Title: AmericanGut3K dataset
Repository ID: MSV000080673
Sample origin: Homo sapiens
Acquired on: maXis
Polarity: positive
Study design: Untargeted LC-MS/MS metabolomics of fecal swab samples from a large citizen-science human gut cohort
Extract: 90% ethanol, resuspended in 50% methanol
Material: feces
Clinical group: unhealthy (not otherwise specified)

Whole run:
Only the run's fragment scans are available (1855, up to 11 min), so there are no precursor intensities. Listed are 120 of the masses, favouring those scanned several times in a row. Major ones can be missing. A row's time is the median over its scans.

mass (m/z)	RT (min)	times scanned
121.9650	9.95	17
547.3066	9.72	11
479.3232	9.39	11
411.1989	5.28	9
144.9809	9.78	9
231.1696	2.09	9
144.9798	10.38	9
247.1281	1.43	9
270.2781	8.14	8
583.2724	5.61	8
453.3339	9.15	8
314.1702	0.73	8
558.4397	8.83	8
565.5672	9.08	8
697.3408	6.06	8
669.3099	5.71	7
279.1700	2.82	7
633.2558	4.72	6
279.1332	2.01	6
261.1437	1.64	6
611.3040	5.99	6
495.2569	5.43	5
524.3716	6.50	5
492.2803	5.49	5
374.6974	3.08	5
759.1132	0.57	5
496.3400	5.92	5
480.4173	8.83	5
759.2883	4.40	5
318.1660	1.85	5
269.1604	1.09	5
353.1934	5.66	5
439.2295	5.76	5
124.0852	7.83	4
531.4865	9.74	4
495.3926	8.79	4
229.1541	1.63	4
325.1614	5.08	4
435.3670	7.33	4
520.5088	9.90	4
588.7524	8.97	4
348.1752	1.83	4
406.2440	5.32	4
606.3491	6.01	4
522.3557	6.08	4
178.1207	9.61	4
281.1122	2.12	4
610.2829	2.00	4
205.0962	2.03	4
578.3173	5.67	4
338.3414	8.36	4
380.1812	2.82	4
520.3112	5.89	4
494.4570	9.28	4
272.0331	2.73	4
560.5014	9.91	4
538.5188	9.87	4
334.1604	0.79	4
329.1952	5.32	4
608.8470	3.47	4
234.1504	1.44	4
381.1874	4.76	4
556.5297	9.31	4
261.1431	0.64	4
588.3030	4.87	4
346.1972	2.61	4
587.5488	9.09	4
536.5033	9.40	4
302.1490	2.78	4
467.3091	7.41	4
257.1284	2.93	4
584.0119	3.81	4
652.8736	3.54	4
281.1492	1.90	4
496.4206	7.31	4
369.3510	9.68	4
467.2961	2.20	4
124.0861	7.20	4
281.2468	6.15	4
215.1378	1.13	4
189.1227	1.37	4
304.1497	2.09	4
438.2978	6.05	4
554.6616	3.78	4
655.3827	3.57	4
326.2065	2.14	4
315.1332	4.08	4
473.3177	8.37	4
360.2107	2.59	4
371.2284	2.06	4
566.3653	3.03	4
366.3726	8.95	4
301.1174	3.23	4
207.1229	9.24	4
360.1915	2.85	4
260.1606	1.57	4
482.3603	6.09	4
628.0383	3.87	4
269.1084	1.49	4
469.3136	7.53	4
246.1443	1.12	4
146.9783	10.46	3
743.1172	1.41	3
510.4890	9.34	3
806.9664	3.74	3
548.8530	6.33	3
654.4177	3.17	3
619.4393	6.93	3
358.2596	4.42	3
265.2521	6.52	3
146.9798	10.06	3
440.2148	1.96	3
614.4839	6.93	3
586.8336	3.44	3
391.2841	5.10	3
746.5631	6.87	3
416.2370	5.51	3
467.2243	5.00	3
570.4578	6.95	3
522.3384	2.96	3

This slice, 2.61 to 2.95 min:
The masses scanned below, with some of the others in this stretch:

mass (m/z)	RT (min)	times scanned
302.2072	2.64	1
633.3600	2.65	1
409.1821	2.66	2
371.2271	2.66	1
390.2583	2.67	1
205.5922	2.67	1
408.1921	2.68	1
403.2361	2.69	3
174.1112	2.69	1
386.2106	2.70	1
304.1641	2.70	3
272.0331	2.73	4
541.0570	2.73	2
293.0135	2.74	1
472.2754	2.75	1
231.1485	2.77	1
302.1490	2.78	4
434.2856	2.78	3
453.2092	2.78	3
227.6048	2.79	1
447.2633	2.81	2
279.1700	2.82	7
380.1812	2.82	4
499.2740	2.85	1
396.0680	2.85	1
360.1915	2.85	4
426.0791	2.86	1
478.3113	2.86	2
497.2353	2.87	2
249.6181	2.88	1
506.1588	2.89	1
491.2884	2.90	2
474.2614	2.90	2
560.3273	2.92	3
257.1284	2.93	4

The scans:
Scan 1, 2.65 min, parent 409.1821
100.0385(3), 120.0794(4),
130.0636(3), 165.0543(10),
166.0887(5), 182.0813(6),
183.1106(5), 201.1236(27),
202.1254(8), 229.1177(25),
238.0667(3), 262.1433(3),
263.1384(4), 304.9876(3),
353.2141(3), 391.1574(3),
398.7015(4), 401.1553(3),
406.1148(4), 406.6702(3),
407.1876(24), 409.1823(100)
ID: Losses from the precursor: C6H12O6 to 229.1177. Small ions: 120.0794 C8H10N+, 100.0385 C4H6NO2+. Formula: undetermined. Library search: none.

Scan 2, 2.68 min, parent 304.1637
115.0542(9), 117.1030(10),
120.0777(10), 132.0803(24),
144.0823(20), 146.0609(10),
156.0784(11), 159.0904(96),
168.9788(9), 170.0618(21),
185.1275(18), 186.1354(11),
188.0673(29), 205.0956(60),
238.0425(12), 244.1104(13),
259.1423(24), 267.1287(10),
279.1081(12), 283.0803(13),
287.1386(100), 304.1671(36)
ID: [M+H]+ of C16H21N3O3; a weak lead is tryptophylvaline, CC(C)C(NC(=O)C(N)Cc1c[nH]c2ccccc12)C(=O)O or something close to it. Class: Carboxylic acids and derivatives.
Assigned peaks:
115.0542 C9H7+
132.0803 C9H10N+
159.0904 C10H11N2+
185.1275 C9H17N2O2+
205.0956 C11H13N2O2+ (C5H9NO lost)
259.1423 C15H19N2O2+ (CH3NO lost)
287.1386 C16H19N2O3+ (NH3 lost)
304.1671 C16H22N3O3+ precursor

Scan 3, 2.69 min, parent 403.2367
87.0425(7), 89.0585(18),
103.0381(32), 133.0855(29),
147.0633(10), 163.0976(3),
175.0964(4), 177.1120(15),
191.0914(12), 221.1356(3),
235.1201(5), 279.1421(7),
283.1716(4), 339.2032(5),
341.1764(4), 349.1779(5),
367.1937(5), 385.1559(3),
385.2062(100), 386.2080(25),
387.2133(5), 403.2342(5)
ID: Probably not a sample metabolite as such: magnesium adduct ion, MgC14H36N4O6Na+.

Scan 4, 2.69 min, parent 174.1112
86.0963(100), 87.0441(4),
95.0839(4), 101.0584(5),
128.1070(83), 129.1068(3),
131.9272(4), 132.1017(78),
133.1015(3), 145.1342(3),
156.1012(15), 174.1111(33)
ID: Ion formula C8H16NO3+; adduct and structure open.
Assigned peaks:
86.0963 C5H12N+ (C3H4O3 lost)
87.0441 C4H7O2+ (C4H9NO lost)
101.0584 C5H9O2+ (C3H7NO lost)
128.1070 C7H14NO+ (CH2O2 lost)
132.1017 C6H14NO2+ (C2H2O lost)
156.1012 C8H14NO2+ (H2O lost)
174.1111 C8H16NO3+ precursor
Ranked candidates for C8H15NO3 [M+H]+:
N-acetyl-l-leucine, CC(=O)NC(CC(C)C)C(=O)O: 18%
N-Acetyl-allo-isoleucine, CCC(C)C(NC(C)=O)C(=O)O: 7%
none of these: 75%

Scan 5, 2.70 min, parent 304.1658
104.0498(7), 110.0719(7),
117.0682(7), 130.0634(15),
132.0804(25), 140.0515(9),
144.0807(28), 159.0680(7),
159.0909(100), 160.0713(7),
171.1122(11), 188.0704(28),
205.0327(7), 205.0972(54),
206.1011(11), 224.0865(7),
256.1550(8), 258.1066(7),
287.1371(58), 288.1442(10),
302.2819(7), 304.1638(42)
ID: [M+H]+ of C16H21N3O3; probably Val-trp, CC(C)C(N)C(=O)NC(Cc1c[nH]c2ccccc12)C(=O)O or a near isomer.
Assigned peaks:
104.0498 C7H6N+
132.0804 C9H10N+
144.0807 C10H10N+
159.0909 C10H11N2+
160.0713 C5H10N3O3+
171.1122 C8H15N2O2+
188.0704 C11H10NO2+
205.0972 C11H13N2O2+ (C5H9NO lost)
287.1371 C16H19N2O3+ (NH3 lost)
288.1442 C16H20N2O3+•
304.1638 C16H22N3O3+ precursor
Ranked candidates for C16H21N3O3 [M+H]+:
Val-trp, CC(C)C(N)C(=O)NC(Cc1c[nH]c2ccccc12)C(=O)O: 29%
tryptophylvaline, CC(C)C(NC(=O)C(N)Cc1c[nH]c2ccccc12)C(=O)O: 23%
2-(2-aminopentanoylamino)-3-(1H-indol-3-yl)propanoic acid, CCCC(N)C(=O)NC(Cc1c[nH]c2ccccc12)C(=O)O: 4%
none of these: 44%

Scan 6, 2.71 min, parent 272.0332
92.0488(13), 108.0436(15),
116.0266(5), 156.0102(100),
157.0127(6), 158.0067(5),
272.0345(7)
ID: [M+H]+ of C9H10N4O2S2; best candidate, uncertain: sulfamethizole, Cc1nnc(NS(=O)(=O)c2ccc(N)cc2)s1. The selected precursor is its M+1 isotope peak.

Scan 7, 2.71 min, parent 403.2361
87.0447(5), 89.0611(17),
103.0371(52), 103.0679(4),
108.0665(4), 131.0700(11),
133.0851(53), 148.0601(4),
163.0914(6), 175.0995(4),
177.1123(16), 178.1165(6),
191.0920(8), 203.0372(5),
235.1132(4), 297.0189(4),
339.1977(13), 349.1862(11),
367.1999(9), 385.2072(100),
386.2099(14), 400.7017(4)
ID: Probably not a sample metabolite as such: magnesium adduct ion, MgC14H36N4O6Na+.

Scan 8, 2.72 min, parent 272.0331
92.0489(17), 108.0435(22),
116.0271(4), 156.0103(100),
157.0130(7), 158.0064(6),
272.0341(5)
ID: Candidate ion formulas, none certain: C9H10N3O5S+ 0.82. If right, neutral C9H9N3O5S, [M+H]+. Assuming C9H10N3O5S+: fragment formulas: 156.0103 C6H6NO2S+, 116.0271 C3H6N3S+, 108.0435 C6H6NO+, 92.0489 C6H6N+. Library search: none.

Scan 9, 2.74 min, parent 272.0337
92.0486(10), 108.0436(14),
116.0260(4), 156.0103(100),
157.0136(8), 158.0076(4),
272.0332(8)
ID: Candidate ion formulas, none certain: C9H10N3O5S+ 0.87. If right, neutral C9H9N3O5S, [M+H]+. Assuming C9H10N3O5S+: assigned product ions: 156.0103 C6H6NO2S+, 108.0436 C6H6NO+, 92.0486 C6H6N+. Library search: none.

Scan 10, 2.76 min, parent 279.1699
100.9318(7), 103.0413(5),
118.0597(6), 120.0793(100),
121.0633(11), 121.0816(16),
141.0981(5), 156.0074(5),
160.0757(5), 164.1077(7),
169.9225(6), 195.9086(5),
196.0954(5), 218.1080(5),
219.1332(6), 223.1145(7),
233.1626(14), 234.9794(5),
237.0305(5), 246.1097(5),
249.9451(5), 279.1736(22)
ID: C15H23N2O3+; most likely C15H22N2O3 as [M+H]+. No structure assigned. Class: Carboxylic acids and derivatives.
Assigned peaks:
120.0793 C8H10N+
121.0633 C8H9O+
160.0757 C10H10NO+
196.0954 C10H14NO3+ (C5H9N lost)
233.1626 C14H21N2O+ (CH2O2 lost)

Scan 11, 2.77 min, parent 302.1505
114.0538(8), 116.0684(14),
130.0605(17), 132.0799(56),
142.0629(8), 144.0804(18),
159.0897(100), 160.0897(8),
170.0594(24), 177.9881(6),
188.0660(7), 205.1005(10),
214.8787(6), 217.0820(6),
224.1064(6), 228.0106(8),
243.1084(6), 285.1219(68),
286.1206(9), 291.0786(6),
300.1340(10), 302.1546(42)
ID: Ion formula C16H20N3O3+; adduct and structure open. Class: Carboxylic acids and derivatives.
Assigned peaks:
114.0538 C5H8NO2+
130.0605 C4H8N3O2+
132.0799 C9H10N+
144.0804 C10H10N+
170.0594 C11H8NO+
224.1064 C15H14NO+ (CH6N2O2 lost)
285.1219 C16H17N2O3+ (NH3 lost)

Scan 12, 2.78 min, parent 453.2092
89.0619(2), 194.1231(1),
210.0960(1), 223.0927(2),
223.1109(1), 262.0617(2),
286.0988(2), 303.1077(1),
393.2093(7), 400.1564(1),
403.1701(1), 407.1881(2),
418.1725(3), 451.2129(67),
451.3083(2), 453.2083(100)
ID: Best ion formula, uncertain: C24H31F2O6+. This scan alone may not settle the call.

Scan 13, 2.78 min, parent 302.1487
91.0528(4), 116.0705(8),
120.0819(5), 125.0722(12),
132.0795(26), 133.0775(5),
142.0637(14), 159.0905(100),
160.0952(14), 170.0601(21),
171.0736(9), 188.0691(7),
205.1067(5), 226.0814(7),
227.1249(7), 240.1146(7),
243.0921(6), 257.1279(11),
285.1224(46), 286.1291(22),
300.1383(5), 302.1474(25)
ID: [M+H]+ of C16H19N3O3; a weak lead is trp-pro, NC(Cc1c[nH]c2ccccc12)C(=O)N1CCCC1C(=O)O or something close to it. Class: Carboxylic acids and derivatives.
Assigned peaks:
91.0528 C7H7+
116.0705 C5H10NO2+
132.0795 C9H10N+
142.0637 C10H8N+
159.0905 C10H11N2+
170.0601 C11H8NO+
188.0691 C11H10NO2+
257.1279 C15H17N2O2+ (CH3NO lost)
285.1224 C16H17N2O3+ (NH3 lost)
286.1291 C16H18N2O3+•
302.1474 C16H20N3O3+ precursor

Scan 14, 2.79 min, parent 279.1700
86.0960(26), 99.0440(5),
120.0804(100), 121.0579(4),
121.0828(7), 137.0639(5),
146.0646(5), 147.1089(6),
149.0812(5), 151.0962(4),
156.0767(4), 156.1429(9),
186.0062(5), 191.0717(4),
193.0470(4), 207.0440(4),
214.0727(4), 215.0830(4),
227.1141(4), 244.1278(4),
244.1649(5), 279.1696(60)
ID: C15H23N2O3+; most likely C15H22N2O3 as [M+H]+. No structure assigned. Class: Carboxylic acids and derivatives.
Assigned peaks:
86.0960 C5H12N+
99.0440 C5H7O2+
120.0804 C8H10N+
279.1696 C15H23N2O3+ precursor

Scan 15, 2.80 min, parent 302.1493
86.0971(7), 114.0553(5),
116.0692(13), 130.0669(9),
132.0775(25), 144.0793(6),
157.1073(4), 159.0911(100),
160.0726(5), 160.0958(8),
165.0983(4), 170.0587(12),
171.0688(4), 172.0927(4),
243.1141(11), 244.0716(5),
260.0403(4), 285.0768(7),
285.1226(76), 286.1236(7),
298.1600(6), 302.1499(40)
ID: [M+H]+ of C16H19N3O3; probably trp-pro, NC(Cc1c[nH]c2ccccc12)C(=O)N1CCCC1C(=O)O or a near isomer.
Assigned peaks:
114.0553 C5H8NO2+
116.0692 C5H10NO2+
144.0793 C10H10N+
159.0911 C10H11N2+
170.0587 C11H8NO+
244.0716 C12H10N3O3+ (C4H10 lost)
285.1226 C16H17N2O3+ (NH3 lost)
302.1499 C16H20N3O3+ precursor

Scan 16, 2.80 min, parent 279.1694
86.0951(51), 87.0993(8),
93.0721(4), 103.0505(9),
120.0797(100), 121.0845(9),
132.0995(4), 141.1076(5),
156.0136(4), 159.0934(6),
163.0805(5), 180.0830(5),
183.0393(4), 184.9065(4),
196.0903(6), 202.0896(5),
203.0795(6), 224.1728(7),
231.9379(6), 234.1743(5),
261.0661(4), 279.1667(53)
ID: Small ions: 120.0797 C8H10N+, 86.0951 C5H12N+. Often a marker: 120.0797 (phenylalanine immonium), 86.0951 (leucine or isoleucine immonium); isomers are possible. Candidate ion formulas, none certain: C15H23N2O3+ 0.28. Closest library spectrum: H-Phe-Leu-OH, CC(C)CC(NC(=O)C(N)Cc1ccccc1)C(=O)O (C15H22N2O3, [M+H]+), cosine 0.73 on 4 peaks; too weak to name it.

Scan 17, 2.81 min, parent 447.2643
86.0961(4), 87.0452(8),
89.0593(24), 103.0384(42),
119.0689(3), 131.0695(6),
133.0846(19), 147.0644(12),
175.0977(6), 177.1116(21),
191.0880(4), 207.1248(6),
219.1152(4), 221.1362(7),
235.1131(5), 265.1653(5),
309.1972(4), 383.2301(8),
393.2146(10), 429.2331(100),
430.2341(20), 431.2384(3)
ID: Small ions: 103.0384 C4H7O3+, 89.0593 C4H9O2+. Often a marker: 89.0593 (polyethylene glycol unit); isomers are possible. Formula: undetermined. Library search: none.

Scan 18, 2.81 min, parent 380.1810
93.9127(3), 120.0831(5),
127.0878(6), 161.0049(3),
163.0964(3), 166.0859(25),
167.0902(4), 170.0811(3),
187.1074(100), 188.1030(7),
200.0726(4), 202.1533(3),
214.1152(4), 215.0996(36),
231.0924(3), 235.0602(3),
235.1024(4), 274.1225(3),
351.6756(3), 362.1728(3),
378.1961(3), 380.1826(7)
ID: [M+H]+ of C18H25N3O6; a weak lead is Asp-Val-Phe, CC(C)C(NC(=O)C(N)CC(=O)O)C(=O)NC(Cc1ccccc1)C(=O)O or something close to it. Class: Polypeptides. This scan alone may not settle the call.
Assigned peaks:
166.0859 C9H12NO2+
187.1074 C8H15N2O3+
188.1030 C7H14N3O3+
380.1826 C18H26N3O6+ precursor

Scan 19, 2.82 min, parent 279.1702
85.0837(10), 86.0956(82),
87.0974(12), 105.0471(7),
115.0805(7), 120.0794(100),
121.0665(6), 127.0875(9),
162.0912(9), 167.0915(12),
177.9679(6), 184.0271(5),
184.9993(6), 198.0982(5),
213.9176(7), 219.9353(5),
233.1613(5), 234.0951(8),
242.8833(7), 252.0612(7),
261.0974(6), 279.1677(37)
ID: C15H23N2O3+; most likely C15H22N2O3 as [M+H]+. No structure assigned. Class: Carboxylic acids and derivatives.
Assigned peaks:
86.0956 C5H12N+
120.0794 C8H10N+
162.0912 C10H12NO+
279.1677 C15H23N2O3+ precursor
Ranked candidates for C15H22N2O3 [M+H]+:
H-Leu-Phe-OH, CC(C)CC(N)C(=O)NC(Cc1ccccc1)C(=O)O: 10%
none of these: 90%

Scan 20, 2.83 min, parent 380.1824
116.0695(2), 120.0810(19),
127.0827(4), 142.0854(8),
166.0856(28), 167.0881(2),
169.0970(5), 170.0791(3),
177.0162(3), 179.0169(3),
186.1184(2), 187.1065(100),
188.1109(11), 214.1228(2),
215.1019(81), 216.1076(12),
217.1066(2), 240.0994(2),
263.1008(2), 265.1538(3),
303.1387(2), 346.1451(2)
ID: [M+H]+ of C18H25N3O6; a weak lead is Asp-Val-Phe, CC(C)C(NC(=O)C(N)CC(=O)O)C(=O)NC(Cc1ccccc1)C(=O)O or something close to it. Class: Polypeptides.
Assigned peaks:
120.0810 C8H10N+
142.0854 C7H12NO2+
166.0856 C9H12NO2+
169.0970 C8H13N2O2+
187.1065 C8H15N2O3+
215.1019 C9H15N2O4+

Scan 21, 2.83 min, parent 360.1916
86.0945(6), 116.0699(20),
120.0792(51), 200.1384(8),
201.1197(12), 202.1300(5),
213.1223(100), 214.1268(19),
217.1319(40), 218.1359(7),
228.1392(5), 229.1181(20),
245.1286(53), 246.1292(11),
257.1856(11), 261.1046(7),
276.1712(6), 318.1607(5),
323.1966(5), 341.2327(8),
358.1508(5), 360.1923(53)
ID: [M+H]+ of C19H25N3O4; probably Phe-Pro-Pro, NC(Cc1ccccc1)C(=O)N1CCCC1C(=O)N1CCCC1C(=O)O or a near isomer. Class: Polypeptides.
Assigned peaks:
116.0699 C5H10NO2+
120.0792 C8H10N+
200.1384 C9H18N3O2+
213.1223 C10H17N2O3+
217.1319 C13H17N2O+
229.1181 C10H17N2O4+
245.1286 C14H17N2O2+
360.1923 C19H26N3O4+ precursor

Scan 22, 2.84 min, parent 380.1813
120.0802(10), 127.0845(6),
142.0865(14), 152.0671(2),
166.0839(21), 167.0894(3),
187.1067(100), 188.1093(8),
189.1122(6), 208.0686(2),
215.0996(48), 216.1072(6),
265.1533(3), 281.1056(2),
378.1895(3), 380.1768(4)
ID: [M+H]+ of C18H25N3O6; a weak lead is Asp-Val-Phe, CC(C)C(NC(=O)C(N)CC(=O)O)C(=O)NC(Cc1ccccc1)C(=O)O or something close to it.
Assigned peaks:
120.0802 C8H10N+
142.0865 C7H12NO2+
187.1067 C8H15N2O3+
380.1768 C18H26N3O6+ precursor

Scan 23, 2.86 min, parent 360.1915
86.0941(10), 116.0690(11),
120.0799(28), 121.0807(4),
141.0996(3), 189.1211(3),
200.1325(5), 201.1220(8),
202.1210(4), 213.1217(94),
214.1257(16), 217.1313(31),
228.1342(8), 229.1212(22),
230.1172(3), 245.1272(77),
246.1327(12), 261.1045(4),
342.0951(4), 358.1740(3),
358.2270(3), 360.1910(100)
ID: [M+H]+ of C19H25N3O4; probably Phe-Pro-Pro, NC(Cc1ccccc1)C(=O)N1CCCC1C(=O)N1CCCC1C(=O)O or a near isomer. Class: Polypeptides.
Assigned peaks:
116.0690 C5H10NO2+
120.0799 C8H10N+
201.1220 C9H17N2O3+
213.1217 C10H17N2O3+
217.1313 C13H17N2O+
228.1342 C10H18N3O3+
229.1212 C15H17O2+
245.1272 C14H17N2O2+
360.1910 C19H26N3O4+ precursor

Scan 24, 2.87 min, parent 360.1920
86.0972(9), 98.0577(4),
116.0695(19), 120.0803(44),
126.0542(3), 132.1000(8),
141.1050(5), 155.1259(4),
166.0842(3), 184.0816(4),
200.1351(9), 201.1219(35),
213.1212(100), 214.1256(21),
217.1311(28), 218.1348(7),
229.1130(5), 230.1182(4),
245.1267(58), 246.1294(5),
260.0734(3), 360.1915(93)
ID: [M+H]+ of C19H25N3O4; probably Phe-Pro-Pro, NC(Cc1ccccc1)C(=O)N1CCCC1C(=O)N1CCCC1C(=O)O or a near isomer. Class: Polypeptides.
Assigned peaks:
116.0695 C5H10NO2+
120.0803 C8H10N+
201.1219 C9H17N2O3+
213.1212 C10H17N2O3+
217.1311 C13H17N2O+
245.1267 C14H17N2O2+
360.1915 C19H26N3O4+ precursor

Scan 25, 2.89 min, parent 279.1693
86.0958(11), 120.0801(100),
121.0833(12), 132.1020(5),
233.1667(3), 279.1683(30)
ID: C15H22N2O3, seen as [M+H]+. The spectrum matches H-Phe-Leu-OH, CC(C)CC(NC(=O)C(N)Cc1ccccc1)C(=O)O (MSI level 2). The isomer Phenylalanylisoleucine (CCC(C)C(NC(=O)C(N)Cc1ccccc1)C(=O)O) fits about as well.
Assigned peaks:
86.0958 C5H12N+
120.0801 C8H10N+
132.1020 C6H14NO2+
279.1683 C15H23N2O3+ precursor

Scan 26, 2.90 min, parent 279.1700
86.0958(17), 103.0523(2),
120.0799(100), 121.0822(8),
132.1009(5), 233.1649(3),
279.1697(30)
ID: [M+H]+ of C15H22N2O3; a weak lead is H-Phe-Leu-OH, CC(C)CC(NC(=O)C(N)Cc1ccccc1)C(=O)O or something close to it. Class: Carboxylic acids and derivatives.
Assigned peaks:
86.0958 C5H12N+
120.0799 C8H10N+
132.1009 C6H14NO2+
279.1697 C15H23N2O3+ precursor

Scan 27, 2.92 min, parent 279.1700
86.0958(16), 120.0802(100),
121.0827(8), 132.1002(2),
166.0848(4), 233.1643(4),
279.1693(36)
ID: [M+H]+ of C15H22N2O3; a weak lead is H-Phe-Leu-OH, CC(C)CC(NC(=O)C(N)Cc1ccccc1)C(=O)O or something close to it. Class: Carboxylic acids and derivatives.
Assigned peaks:
86.0958 C5H12N+
120.0802 C8H10N+
233.1643 C14H21N2O+ (CH2O2 lost)
279.1693 C15H23N2O3+ precursor

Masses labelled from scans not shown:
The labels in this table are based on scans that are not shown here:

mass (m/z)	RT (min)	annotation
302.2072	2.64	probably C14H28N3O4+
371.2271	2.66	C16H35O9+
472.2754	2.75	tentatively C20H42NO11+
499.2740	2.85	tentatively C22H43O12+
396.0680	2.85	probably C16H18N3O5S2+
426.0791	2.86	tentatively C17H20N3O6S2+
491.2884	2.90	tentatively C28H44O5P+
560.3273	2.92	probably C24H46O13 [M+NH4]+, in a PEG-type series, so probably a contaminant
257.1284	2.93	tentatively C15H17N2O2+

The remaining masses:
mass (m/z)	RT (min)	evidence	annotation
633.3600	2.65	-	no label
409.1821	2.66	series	probably an ethoxylated polymer, one of a series with steps of C2H4O
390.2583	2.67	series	probably an ethoxylated polymer, one of a series with steps of C2H4O
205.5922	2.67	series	probably an ethoxylated polymer, one of a series with steps of C2H4O
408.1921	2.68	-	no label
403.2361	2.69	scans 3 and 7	probably a magnesium adduct ion
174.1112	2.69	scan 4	C8H16NO3+
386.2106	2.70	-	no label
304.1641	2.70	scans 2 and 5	likely Val-trp or an isomer, C16H21N3O3 [M+H]+
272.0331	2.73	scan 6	perhaps an isotope peak of C9H11N4O2S2+
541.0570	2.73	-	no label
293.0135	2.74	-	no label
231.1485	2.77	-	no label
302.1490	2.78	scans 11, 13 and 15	likely trp-pro or an isomer, C16H19N3O3 [M+H]+
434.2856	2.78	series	probably an ethoxylated polymer, one of a series with steps of C2H4O
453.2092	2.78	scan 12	tentatively C24H31F2O6+, in a PEG-type series, so probably a contaminant
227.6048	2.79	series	probably an ethoxylated polymer, one of a series with steps of C2H4O
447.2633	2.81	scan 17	no label
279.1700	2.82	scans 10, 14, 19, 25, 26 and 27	putatively H-Phe-Leu-OH or an isomer, C15H22N2O3 [M+H]+
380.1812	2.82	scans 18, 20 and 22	tentatively Asp-Val-Phe or an isomer, C18H25N3O6 [M+H]+
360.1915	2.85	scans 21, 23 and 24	likely Phe-Pro-Pro or an isomer, C19H25N3O4 [M+H]+
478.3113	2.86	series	probably an ethoxylated polymer, one of a series with steps of C2H4O
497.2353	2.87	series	probably an ethoxylated polymer, one of a series with steps of C2H4O
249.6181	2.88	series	probably an ethoxylated polymer, one of a series with steps of C2H4O
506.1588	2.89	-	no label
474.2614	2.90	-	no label